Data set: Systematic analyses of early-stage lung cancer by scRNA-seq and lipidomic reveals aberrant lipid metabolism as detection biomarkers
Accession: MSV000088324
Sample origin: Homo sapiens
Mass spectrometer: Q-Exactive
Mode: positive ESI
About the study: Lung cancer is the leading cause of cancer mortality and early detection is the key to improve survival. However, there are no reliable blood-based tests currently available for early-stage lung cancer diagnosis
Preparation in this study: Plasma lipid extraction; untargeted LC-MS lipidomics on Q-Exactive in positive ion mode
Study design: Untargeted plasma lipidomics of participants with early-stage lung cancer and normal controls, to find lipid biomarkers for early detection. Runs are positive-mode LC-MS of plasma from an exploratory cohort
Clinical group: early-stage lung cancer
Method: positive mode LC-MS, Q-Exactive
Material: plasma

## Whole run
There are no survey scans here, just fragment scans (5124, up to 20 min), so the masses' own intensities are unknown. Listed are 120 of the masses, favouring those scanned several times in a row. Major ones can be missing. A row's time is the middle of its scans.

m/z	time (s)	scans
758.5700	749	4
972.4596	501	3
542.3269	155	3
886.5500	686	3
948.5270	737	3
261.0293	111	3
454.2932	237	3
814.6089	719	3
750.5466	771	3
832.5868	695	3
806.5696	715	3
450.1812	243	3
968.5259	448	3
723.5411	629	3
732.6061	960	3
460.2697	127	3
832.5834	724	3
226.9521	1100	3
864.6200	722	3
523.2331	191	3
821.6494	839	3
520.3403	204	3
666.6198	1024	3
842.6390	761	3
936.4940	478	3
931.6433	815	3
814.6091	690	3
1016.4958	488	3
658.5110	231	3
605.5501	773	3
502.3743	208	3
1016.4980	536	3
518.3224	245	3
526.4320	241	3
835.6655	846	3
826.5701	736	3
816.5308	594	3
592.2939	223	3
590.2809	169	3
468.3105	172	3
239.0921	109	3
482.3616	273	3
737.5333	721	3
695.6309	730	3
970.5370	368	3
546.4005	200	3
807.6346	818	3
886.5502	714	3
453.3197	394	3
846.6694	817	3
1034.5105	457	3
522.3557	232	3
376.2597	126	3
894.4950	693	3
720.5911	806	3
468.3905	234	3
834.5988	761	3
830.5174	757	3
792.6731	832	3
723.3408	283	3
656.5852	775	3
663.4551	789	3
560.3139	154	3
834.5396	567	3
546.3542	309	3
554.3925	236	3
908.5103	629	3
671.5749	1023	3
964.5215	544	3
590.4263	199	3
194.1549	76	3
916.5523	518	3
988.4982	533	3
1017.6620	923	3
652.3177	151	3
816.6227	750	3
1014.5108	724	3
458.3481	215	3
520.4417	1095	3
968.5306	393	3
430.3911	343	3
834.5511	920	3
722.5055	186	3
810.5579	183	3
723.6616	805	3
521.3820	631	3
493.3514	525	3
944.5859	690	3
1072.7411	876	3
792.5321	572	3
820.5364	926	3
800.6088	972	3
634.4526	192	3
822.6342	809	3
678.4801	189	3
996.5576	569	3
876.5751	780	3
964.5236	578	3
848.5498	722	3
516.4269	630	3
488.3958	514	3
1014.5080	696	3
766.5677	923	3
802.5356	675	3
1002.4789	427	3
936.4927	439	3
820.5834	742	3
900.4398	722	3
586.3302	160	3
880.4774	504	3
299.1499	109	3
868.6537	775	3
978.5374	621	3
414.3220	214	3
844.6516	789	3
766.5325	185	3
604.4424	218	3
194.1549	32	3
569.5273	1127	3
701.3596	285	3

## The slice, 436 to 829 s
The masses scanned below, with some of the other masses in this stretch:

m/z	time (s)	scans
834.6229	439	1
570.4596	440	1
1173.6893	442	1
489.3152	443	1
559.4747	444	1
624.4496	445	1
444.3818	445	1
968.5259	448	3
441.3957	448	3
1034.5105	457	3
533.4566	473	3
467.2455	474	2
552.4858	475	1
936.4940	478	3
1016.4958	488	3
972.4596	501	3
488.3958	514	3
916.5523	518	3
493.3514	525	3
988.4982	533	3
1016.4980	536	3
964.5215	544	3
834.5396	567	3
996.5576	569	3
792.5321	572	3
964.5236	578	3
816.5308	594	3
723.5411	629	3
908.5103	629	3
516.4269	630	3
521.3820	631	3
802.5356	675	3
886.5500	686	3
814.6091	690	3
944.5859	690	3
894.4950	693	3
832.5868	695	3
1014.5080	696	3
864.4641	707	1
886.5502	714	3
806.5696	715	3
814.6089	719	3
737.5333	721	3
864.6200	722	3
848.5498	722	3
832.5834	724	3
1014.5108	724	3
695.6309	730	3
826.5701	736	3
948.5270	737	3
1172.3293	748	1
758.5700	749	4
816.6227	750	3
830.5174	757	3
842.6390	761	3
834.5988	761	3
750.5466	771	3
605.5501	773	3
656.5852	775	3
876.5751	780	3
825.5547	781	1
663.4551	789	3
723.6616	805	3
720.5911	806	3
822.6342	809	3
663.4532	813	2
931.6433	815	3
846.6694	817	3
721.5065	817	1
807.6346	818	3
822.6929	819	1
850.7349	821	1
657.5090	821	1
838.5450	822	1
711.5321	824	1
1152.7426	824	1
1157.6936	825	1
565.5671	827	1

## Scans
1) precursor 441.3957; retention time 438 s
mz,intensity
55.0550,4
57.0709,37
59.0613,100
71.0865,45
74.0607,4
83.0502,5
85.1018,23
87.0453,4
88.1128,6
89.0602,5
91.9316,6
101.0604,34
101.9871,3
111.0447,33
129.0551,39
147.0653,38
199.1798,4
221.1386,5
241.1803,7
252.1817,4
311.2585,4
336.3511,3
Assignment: Ion C27H53O4+, likely [M+H]+ of C27H52O4; structure open. (p = 0.90). Class: Fatty Acyls.
Ranked candidates for C27H52O4 [M+H]+:
  CCCCCCCCCCCCCOC(=O)CCCCC(=O)OCCCCCCCC (in silico): 14%
  not listed: 86%
Annotated peaks:
  m/z 311.2585 C19H35O3+
  m/z 241.1803 C14H25O3+
  m/z 147.0653 C6H11O4+
  m/z 129.0551 C6H9O3+
  m/z 111.0447 C6H7O2+
  m/z 101.0604 C5H9O2+
  m/z 87.0453 C4H7O2+
  m/z 85.1018 C6H13+
  m/z 83.0502 C5H7O+
  m/z 71.0865 C5H11+
  m/z 57.0709 C4H9+

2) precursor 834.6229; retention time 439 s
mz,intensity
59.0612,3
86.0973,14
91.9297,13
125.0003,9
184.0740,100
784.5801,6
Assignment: Ion C45H89NO10P+, likely [M+H]+ of C45H88NO10P; structure open. (p = 0.80). Class: Glycerophospholipids.
Annotated peaks:
  m/z 125.0003 C2H6O4P+
  m/z 86.0973 C5H12N+

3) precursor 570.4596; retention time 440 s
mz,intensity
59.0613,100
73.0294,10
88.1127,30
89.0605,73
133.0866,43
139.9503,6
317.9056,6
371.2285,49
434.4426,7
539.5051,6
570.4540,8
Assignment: Low-mass fragments fit 89.0605 C4H9O2+, 88.1127 C5H14N+, 73.0294 C3H5O2+, 59.0613 C2H7N2+. Commonly read as 89.0605 (polyethylene glycol unit), though other structures fit. No formula scored well. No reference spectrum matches.

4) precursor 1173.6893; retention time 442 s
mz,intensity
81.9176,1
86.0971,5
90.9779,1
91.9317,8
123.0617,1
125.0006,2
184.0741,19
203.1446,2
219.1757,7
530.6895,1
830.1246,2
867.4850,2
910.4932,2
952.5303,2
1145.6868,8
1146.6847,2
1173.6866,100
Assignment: Precursor loses HCN to 1146.6847. Low-mass fragments fit 86.0971 C5H12N+. No formula scored well. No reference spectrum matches.

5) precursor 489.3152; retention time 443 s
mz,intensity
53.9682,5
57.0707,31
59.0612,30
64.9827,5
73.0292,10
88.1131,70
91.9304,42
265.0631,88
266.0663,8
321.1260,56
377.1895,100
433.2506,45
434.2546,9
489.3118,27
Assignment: Ion C29H46O4P+, likely [M+H]+ of C29H45O4P; structure open. (p = 0.89). Class: Organic phosphoric acids and derivatives. This scan alone may not settle the call.
Annotated peaks:
  m/z 489.3118 C29H46O4P+ precursor
  m/z 433.2506 C25H38O4P+ (loss of C4H8)
  m/z 377.1895 C21H30O4P+
  m/z 321.1260 C17H22O4P+
  m/z 265.0631 C13H14O4P+
  m/z 57.0707 C4H9+

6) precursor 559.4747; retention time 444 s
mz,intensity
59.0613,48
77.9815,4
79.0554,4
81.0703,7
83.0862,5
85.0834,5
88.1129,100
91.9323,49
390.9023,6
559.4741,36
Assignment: Low-mass fragments fit 88.1129 C5H14N+, 83.0862 C6H11+, 81.0703 C6H9+, 59.0613 C2H7N2+. No formula scored well. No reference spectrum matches.

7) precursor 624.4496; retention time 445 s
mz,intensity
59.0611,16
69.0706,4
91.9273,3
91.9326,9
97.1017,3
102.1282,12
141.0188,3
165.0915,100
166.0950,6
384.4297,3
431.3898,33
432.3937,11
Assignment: Ion C35H62NO8+, likely [M+NH4]+ of C35H58O8; structure open. (p = 0.90). Class: Prenol lipids. This scan alone may not settle the call.
Ranked candidates for C35H58O8 [M+NH4]+:
  Cc1c(C)c2c(c(C)c1OC1OC(C(=O)O)C(O)C(O)C1O)CCC(C)(CCCC(C)CCCC(C)CCCC(C)C)O2 (in silico): 17%
  not listed: 83%
Annotated peaks:
  m/z 431.3898 C29H51O2+
  m/z 165.0915 C10H13O2+

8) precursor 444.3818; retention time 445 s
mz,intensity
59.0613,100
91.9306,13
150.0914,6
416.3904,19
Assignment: Precursor loses CO to 416.3904. Low-mass fragments fit 59.0613 C2H7N2+. Ranked ion formulas (unconfirmed): C24H50N3O4+, score 0.11. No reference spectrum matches.

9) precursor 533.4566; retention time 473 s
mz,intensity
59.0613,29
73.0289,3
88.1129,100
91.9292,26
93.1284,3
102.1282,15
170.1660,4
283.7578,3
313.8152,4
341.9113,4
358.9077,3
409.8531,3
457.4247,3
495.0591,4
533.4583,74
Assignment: Ion formula C32H62NaO4+; adduct and structure open. Another ion of the same compound would help confirm this. Much of the strong signal is not assigned to this ion.

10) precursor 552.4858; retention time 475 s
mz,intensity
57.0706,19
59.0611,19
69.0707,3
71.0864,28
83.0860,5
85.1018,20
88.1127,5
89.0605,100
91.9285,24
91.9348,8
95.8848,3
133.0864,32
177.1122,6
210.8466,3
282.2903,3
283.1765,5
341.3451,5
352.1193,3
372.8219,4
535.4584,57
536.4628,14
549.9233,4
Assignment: Tentatively CCCCCCCCCCCCCCCCCCOCCOCCOCCOCCOCCOCCO or a related isomer (C30H62O7, [M+NH4]+). (p = 0.64). Class: Organooxygen compounds.
Annotated peaks:
  m/z 535.4584 C30H63O7+ (loss of NH3)
  m/z 283.1765 C12H27O7+
  m/z 85.1018 C6H13+
  m/z 83.0860 C6H11+
  m/z 71.0864 C5H11+
  m/z 57.0706 C4H9+

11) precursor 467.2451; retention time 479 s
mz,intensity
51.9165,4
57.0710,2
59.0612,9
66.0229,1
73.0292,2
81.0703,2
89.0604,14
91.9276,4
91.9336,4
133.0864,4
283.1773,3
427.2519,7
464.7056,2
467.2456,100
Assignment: Low-mass fragments fit 89.0604 C4H9O2+, 81.0703 C6H9+, 73.0292 C3H5O2+, 59.0612 C2H7N2+, 57.0710 C4H9+. Commonly read as 89.0604 (polyethylene glycol unit), though other structures fit. No formula scored well. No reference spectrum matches.

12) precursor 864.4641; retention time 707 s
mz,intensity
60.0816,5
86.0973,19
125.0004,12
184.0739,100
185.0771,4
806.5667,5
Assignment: Low-mass fragments fit 86.0973 C5H12N+, 60.0816 C3H10N+. No formula scored well. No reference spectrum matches.

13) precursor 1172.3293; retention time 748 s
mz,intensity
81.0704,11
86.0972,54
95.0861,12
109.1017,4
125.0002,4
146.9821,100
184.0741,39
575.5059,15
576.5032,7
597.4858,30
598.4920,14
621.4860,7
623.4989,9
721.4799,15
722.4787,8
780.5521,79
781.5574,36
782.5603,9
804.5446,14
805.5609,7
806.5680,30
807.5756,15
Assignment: Low-mass fragments fit 95.0861 C7H11+, 86.0972 C5H12N+, 81.0704 C6H9+. No formula scored well. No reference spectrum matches.

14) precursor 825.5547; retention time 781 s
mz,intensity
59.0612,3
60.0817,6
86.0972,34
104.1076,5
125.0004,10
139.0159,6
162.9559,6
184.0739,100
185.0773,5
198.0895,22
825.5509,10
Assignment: Low-mass fragments fit 104.1076 C5H14NO+, 86.0972 C5H12N+, 60.0817 C3H10N+. No formula scored well. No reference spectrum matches.

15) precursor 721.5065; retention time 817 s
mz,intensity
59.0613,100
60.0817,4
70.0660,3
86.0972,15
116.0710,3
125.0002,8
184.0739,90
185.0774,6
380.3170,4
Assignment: Low-mass fragments fit 86.0972 C5H12N+, 59.0613 C2H7N2+. No formula scored well. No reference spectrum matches.

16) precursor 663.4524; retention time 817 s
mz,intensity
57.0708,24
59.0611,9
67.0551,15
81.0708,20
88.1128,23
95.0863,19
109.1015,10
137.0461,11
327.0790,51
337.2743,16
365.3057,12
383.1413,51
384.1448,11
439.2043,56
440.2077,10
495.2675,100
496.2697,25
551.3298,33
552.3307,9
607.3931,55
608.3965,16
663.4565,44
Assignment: Tentatively Tris(2,4-di-tert-butylphenyl)phosphate, CC(C)(C)c1ccc(OP(=O)(Oc2ccc(C(C)(C)C)cc2C(C)(C)C)Oc2ccc(C(C)(C)C)cc2C(C)(C)C)c(C(C)(C)C)c1 or a related isomer (C42H63O4P, [M+H]+). (p = 0.66). Class: Organic phosphoric acids and derivatives.
Ranked candidates for C42H63O4P [M+H]+:
  Tris(2,4-di-tert-butylphenyl)phosphate, CC(C)(C)c1ccc(OP(=O)(Oc2ccc(C(C)(C)C)cc2C(C)(C)C)Oc2ccc(C(C)(C)C)cc2C(C)(C)C)c(C(C)(C)C)c1: 45%
  tris(2,6-ditert-butylphenyl) phosphate, CC(C)(C)c1cccc(C(C)(C)C)c1OP(=O)(Oc1c(C(C)(C)C)cccc1C(C)(C)C)Oc1c(C(C)(C)C)cccc1C(C)(C)C: 6%
  tris(2,5-ditert-butylphenyl) phosphate, CC(C)(C)c1ccc(C(C)(C)C)c(OP(=O)(Oc2cc(C(C)(C)C)ccc2C(C)(C)C)Oc2cc(C(C)(C)C)ccc2C(C)(C)C)c1: 5%
  not listed: 44%
Annotated peaks:
  m/z 663.4565 C42H64O4P+ precursor
  m/z 607.3931 C38H56O4P+ (loss of C4H8)
  m/z 551.3298 C34H48O4P+
  m/z 495.2675 C30H40O4P+
  m/z 439.2043 C26H32O4P+
  m/z 383.1413 C22H24O4P+
  m/z 327.0790 C18H16O4P+
  m/z 109.1015 C8H13+
  m/z 95.0863 C7H11+
  m/z 81.0708 C6H9+
  m/z 67.0551 C5H7+
  m/z 57.0708 C4H9+

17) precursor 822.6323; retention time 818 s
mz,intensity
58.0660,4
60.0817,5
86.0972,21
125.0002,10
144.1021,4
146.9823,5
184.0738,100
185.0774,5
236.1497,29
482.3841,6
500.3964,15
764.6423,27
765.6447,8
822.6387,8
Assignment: Tentative composition C48H89NO7P+. This scan alone may not settle the call. (p = 0.67).
Annotated peaks:
  m/z 822.6387 C48H89NO7P+ precursor
  m/z 144.1021 C7H14NO2+
  m/z 125.0002 C2H6O4P+
  m/z 86.0972 C5H12N+
  m/z 60.0817 C3H10N+

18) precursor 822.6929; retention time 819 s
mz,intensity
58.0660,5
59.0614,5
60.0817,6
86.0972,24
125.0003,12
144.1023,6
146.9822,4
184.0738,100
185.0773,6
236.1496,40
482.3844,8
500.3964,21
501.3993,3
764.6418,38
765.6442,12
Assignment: Low-mass fragments fit 86.0972 C5H12N+, 60.0817 C3H10N+, 58.0660 C3H8N+. No formula scored well. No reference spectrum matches.

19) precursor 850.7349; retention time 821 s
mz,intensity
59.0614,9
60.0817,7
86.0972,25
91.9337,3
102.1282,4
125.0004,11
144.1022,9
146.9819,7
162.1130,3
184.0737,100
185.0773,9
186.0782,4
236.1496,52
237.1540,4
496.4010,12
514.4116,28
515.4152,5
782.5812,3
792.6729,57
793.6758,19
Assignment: Low-mass fragments fit 86.0972 C5H12N+, 60.0817 C3H10N+, 59.0614 C2H7N2+. No formula scored well. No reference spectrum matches.

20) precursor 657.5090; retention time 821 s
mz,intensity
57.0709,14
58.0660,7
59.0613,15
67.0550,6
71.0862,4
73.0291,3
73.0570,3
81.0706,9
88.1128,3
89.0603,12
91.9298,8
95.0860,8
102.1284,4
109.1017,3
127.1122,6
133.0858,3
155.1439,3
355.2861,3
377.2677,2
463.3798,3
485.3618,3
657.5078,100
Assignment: Ion formula C39H70NaO6+; adduct and structure open. (p = 0.99). Class: Glycerolipids.
Annotated peaks:
  m/z 657.5078 C39H70NaO6+ precursor
  m/z 485.3618 C29H50NaO4+
  m/z 377.2677 C21H38NaO4+
  m/z 155.1439 C10H19O+
  m/z 127.1122 C8H15O+
  m/z 109.1017 C8H13+
  m/z 95.0860 C7H11+
  m/z 81.0706 C6H9+
  m/z 73.0291 C3H5O2+
  m/z 71.0862 C5H11+
  m/z 67.0550 C5H7+
  m/z 57.0709 C4H9+

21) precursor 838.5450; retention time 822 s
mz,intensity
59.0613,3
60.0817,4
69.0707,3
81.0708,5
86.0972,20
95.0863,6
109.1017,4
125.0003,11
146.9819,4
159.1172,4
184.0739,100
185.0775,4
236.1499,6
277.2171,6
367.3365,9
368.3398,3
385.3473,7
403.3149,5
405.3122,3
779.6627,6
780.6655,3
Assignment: Low-mass fragments fit 95.0863 C7H11+, 86.0972 C5H12N+, 81.0708 C6H9+. No formula scored well. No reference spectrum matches.

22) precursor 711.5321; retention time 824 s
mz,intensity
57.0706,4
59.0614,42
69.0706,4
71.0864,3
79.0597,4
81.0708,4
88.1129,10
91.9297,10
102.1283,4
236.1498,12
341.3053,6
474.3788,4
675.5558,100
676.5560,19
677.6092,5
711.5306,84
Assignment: Precursor loses HCl to 675.5558. Low-mass fragments fit 88.1129 C5H14N+, 59.0614 C2H7N2+. No formula scored well. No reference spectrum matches.

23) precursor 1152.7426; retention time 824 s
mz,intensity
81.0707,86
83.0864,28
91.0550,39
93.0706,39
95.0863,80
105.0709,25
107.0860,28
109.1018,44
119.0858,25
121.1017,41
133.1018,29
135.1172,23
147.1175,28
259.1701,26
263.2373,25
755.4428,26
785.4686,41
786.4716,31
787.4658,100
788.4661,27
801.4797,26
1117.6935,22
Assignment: Low-mass fragments fit 147.1175 C11H15+, 135.1172 C10H15+, 133.1018 C10H13+, 121.1017 C9H13+, 119.0858 C9H11+, 109.1018 C8H13+, 107.0860 C8H11+, 105.0709 C8H9+, 95.0863 C7H11+, 93.0706 C7H9+, 91.0550 C7H7+, 83.0864 C6H11+, 81.0707 C6H9+. Commonly read as 91.0550 (benzyl or tropylium), though other structures fit. No formula scored well. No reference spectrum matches.

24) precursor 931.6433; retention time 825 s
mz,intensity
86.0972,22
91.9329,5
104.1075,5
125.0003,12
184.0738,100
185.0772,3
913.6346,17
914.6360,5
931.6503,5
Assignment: Precursor loses H2O to 913.6346. Low-mass fragments fit 104.1075 C5H14NO+, 86.0972 C5H12N+. No formula scored well. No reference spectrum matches.

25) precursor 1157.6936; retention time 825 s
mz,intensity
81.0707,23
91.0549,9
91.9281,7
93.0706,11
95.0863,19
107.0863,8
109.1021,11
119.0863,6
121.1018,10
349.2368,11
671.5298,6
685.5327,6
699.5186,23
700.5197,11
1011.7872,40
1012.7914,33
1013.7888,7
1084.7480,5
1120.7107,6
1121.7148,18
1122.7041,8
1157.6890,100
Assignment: Low-mass fragments fit 121.1018 C9H13+, 119.0863 C9H11+, 109.1021 C8H13+, 107.0863 C8H11+, 95.0863 C7H11+, 93.0706 C7H9+, 91.0549 C7H7+, 81.0707 C6H9+. Commonly read as 91.0549 (benzyl or tropylium), though other structures fit. No formula scored well. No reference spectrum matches.

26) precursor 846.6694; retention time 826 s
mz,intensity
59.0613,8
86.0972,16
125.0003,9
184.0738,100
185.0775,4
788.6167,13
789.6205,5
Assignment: Low-mass fragments fit 86.0972 C5H12N+, 59.0613 C2H7N2+. No formula scored well. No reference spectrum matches.

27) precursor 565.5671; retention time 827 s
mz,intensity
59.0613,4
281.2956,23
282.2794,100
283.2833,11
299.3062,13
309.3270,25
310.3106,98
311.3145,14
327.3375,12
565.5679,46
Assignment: Likely N-[2-(hexadecanoylamino)ethyl]octadecanamide, CCCCCCCCCCCCCCCCCC(=O)NCCNC(=O)CCCCCCCCCCCCCCC or a close isomer (C36H72N2O2, [M+H]+). (p = 0.73). Class: Fatty Acyls.
Annotated peaks:
  m/z 565.5679 C36H73N2O2+ precursor
  m/z 327.3375 C20H43N2O+
  m/z 310.3106 C20H40NO+
  m/z 309.3270 C20H41N2+
  m/z 299.3062 C18H39N2O+
  m/z 282.2794 C18H36NO+
  m/z 281.2956 C18H37N2+

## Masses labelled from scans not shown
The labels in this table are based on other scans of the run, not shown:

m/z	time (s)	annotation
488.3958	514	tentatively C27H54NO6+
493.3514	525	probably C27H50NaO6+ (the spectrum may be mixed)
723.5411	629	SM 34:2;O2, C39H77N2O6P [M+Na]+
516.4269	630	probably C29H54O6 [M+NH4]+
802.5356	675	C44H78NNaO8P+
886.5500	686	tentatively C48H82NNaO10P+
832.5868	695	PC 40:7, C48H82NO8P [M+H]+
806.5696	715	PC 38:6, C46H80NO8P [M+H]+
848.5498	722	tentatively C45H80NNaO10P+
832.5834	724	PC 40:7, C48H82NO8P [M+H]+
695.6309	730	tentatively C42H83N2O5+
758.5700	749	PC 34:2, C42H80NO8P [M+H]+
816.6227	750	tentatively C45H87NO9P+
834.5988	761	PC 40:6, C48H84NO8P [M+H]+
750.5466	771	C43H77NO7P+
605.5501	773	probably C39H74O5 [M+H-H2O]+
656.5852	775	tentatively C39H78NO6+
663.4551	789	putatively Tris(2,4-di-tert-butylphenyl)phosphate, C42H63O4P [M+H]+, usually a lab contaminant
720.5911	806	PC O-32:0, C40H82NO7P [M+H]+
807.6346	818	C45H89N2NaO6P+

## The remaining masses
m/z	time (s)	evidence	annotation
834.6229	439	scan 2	probably C45H88NO10P [M+H]+
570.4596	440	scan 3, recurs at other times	unlabelled (perhaps background, or a peak's tail)
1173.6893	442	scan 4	unlabelled
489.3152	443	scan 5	probably C29H45O4P [M+H]+
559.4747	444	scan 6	unlabelled
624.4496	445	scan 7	probably C35H58O8 [M+NH4]+
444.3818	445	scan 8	unlabelled
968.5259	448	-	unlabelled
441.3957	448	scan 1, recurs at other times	probably C27H52O4 [M+H]+ (perhaps background, or a peak's tail)
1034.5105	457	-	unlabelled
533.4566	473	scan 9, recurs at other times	probably C32H62NaO4+ (the spectrum may be mixed) (perhaps background, or a peak's tail)
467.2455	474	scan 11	unlabelled
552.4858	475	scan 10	tentatively CCCCCCCCCCCCCCCCCCOCCOCCOCCOCCOCCOCCO or an isomer, C30H62O7 [M+NH4]+, usually a lab contaminant
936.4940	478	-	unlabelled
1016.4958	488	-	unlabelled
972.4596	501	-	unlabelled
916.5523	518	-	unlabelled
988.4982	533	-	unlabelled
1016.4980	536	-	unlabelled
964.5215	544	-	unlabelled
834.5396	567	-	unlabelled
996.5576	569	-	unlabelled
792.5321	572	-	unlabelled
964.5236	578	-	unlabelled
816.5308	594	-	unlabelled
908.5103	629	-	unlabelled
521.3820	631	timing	probably [M+Na]+ of the molecule that gives 516.4269 (C29H54O6)
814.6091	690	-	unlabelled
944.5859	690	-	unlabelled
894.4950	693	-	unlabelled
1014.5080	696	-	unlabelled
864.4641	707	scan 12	unlabelled
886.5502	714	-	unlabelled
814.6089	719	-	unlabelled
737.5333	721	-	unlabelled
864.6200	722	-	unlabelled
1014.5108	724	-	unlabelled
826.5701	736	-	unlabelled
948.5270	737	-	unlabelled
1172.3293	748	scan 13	unlabelled
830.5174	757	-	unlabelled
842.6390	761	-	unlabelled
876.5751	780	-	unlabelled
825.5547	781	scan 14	unlabelled
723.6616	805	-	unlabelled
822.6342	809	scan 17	tentatively C48H89NO7P+
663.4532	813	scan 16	tentatively Tris(2,4-di-tert-butylphenyl)phosphate or an isomer, C42H63O4P [M+H]+, usually a lab contaminant
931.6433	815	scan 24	unlabelled
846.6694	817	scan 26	unlabelled
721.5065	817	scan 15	unlabelled
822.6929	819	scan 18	unlabelled
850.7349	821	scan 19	unlabelled
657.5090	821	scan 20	C39H70NaO6+
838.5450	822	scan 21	unlabelled
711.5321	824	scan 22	unlabelled
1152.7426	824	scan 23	unlabelled
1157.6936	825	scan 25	unlabelled
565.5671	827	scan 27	likely N-[2-(hexadecanoylamino)ethyl]octadecanamide or an isomer, C36H72N2O2 [M+H]+, usually a lab contaminant

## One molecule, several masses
- At 630 s, 2 masses probably come from one molecule, C29H54O6: 516.4269 [M+NH4]+ and 521.3820 [M+Na]+.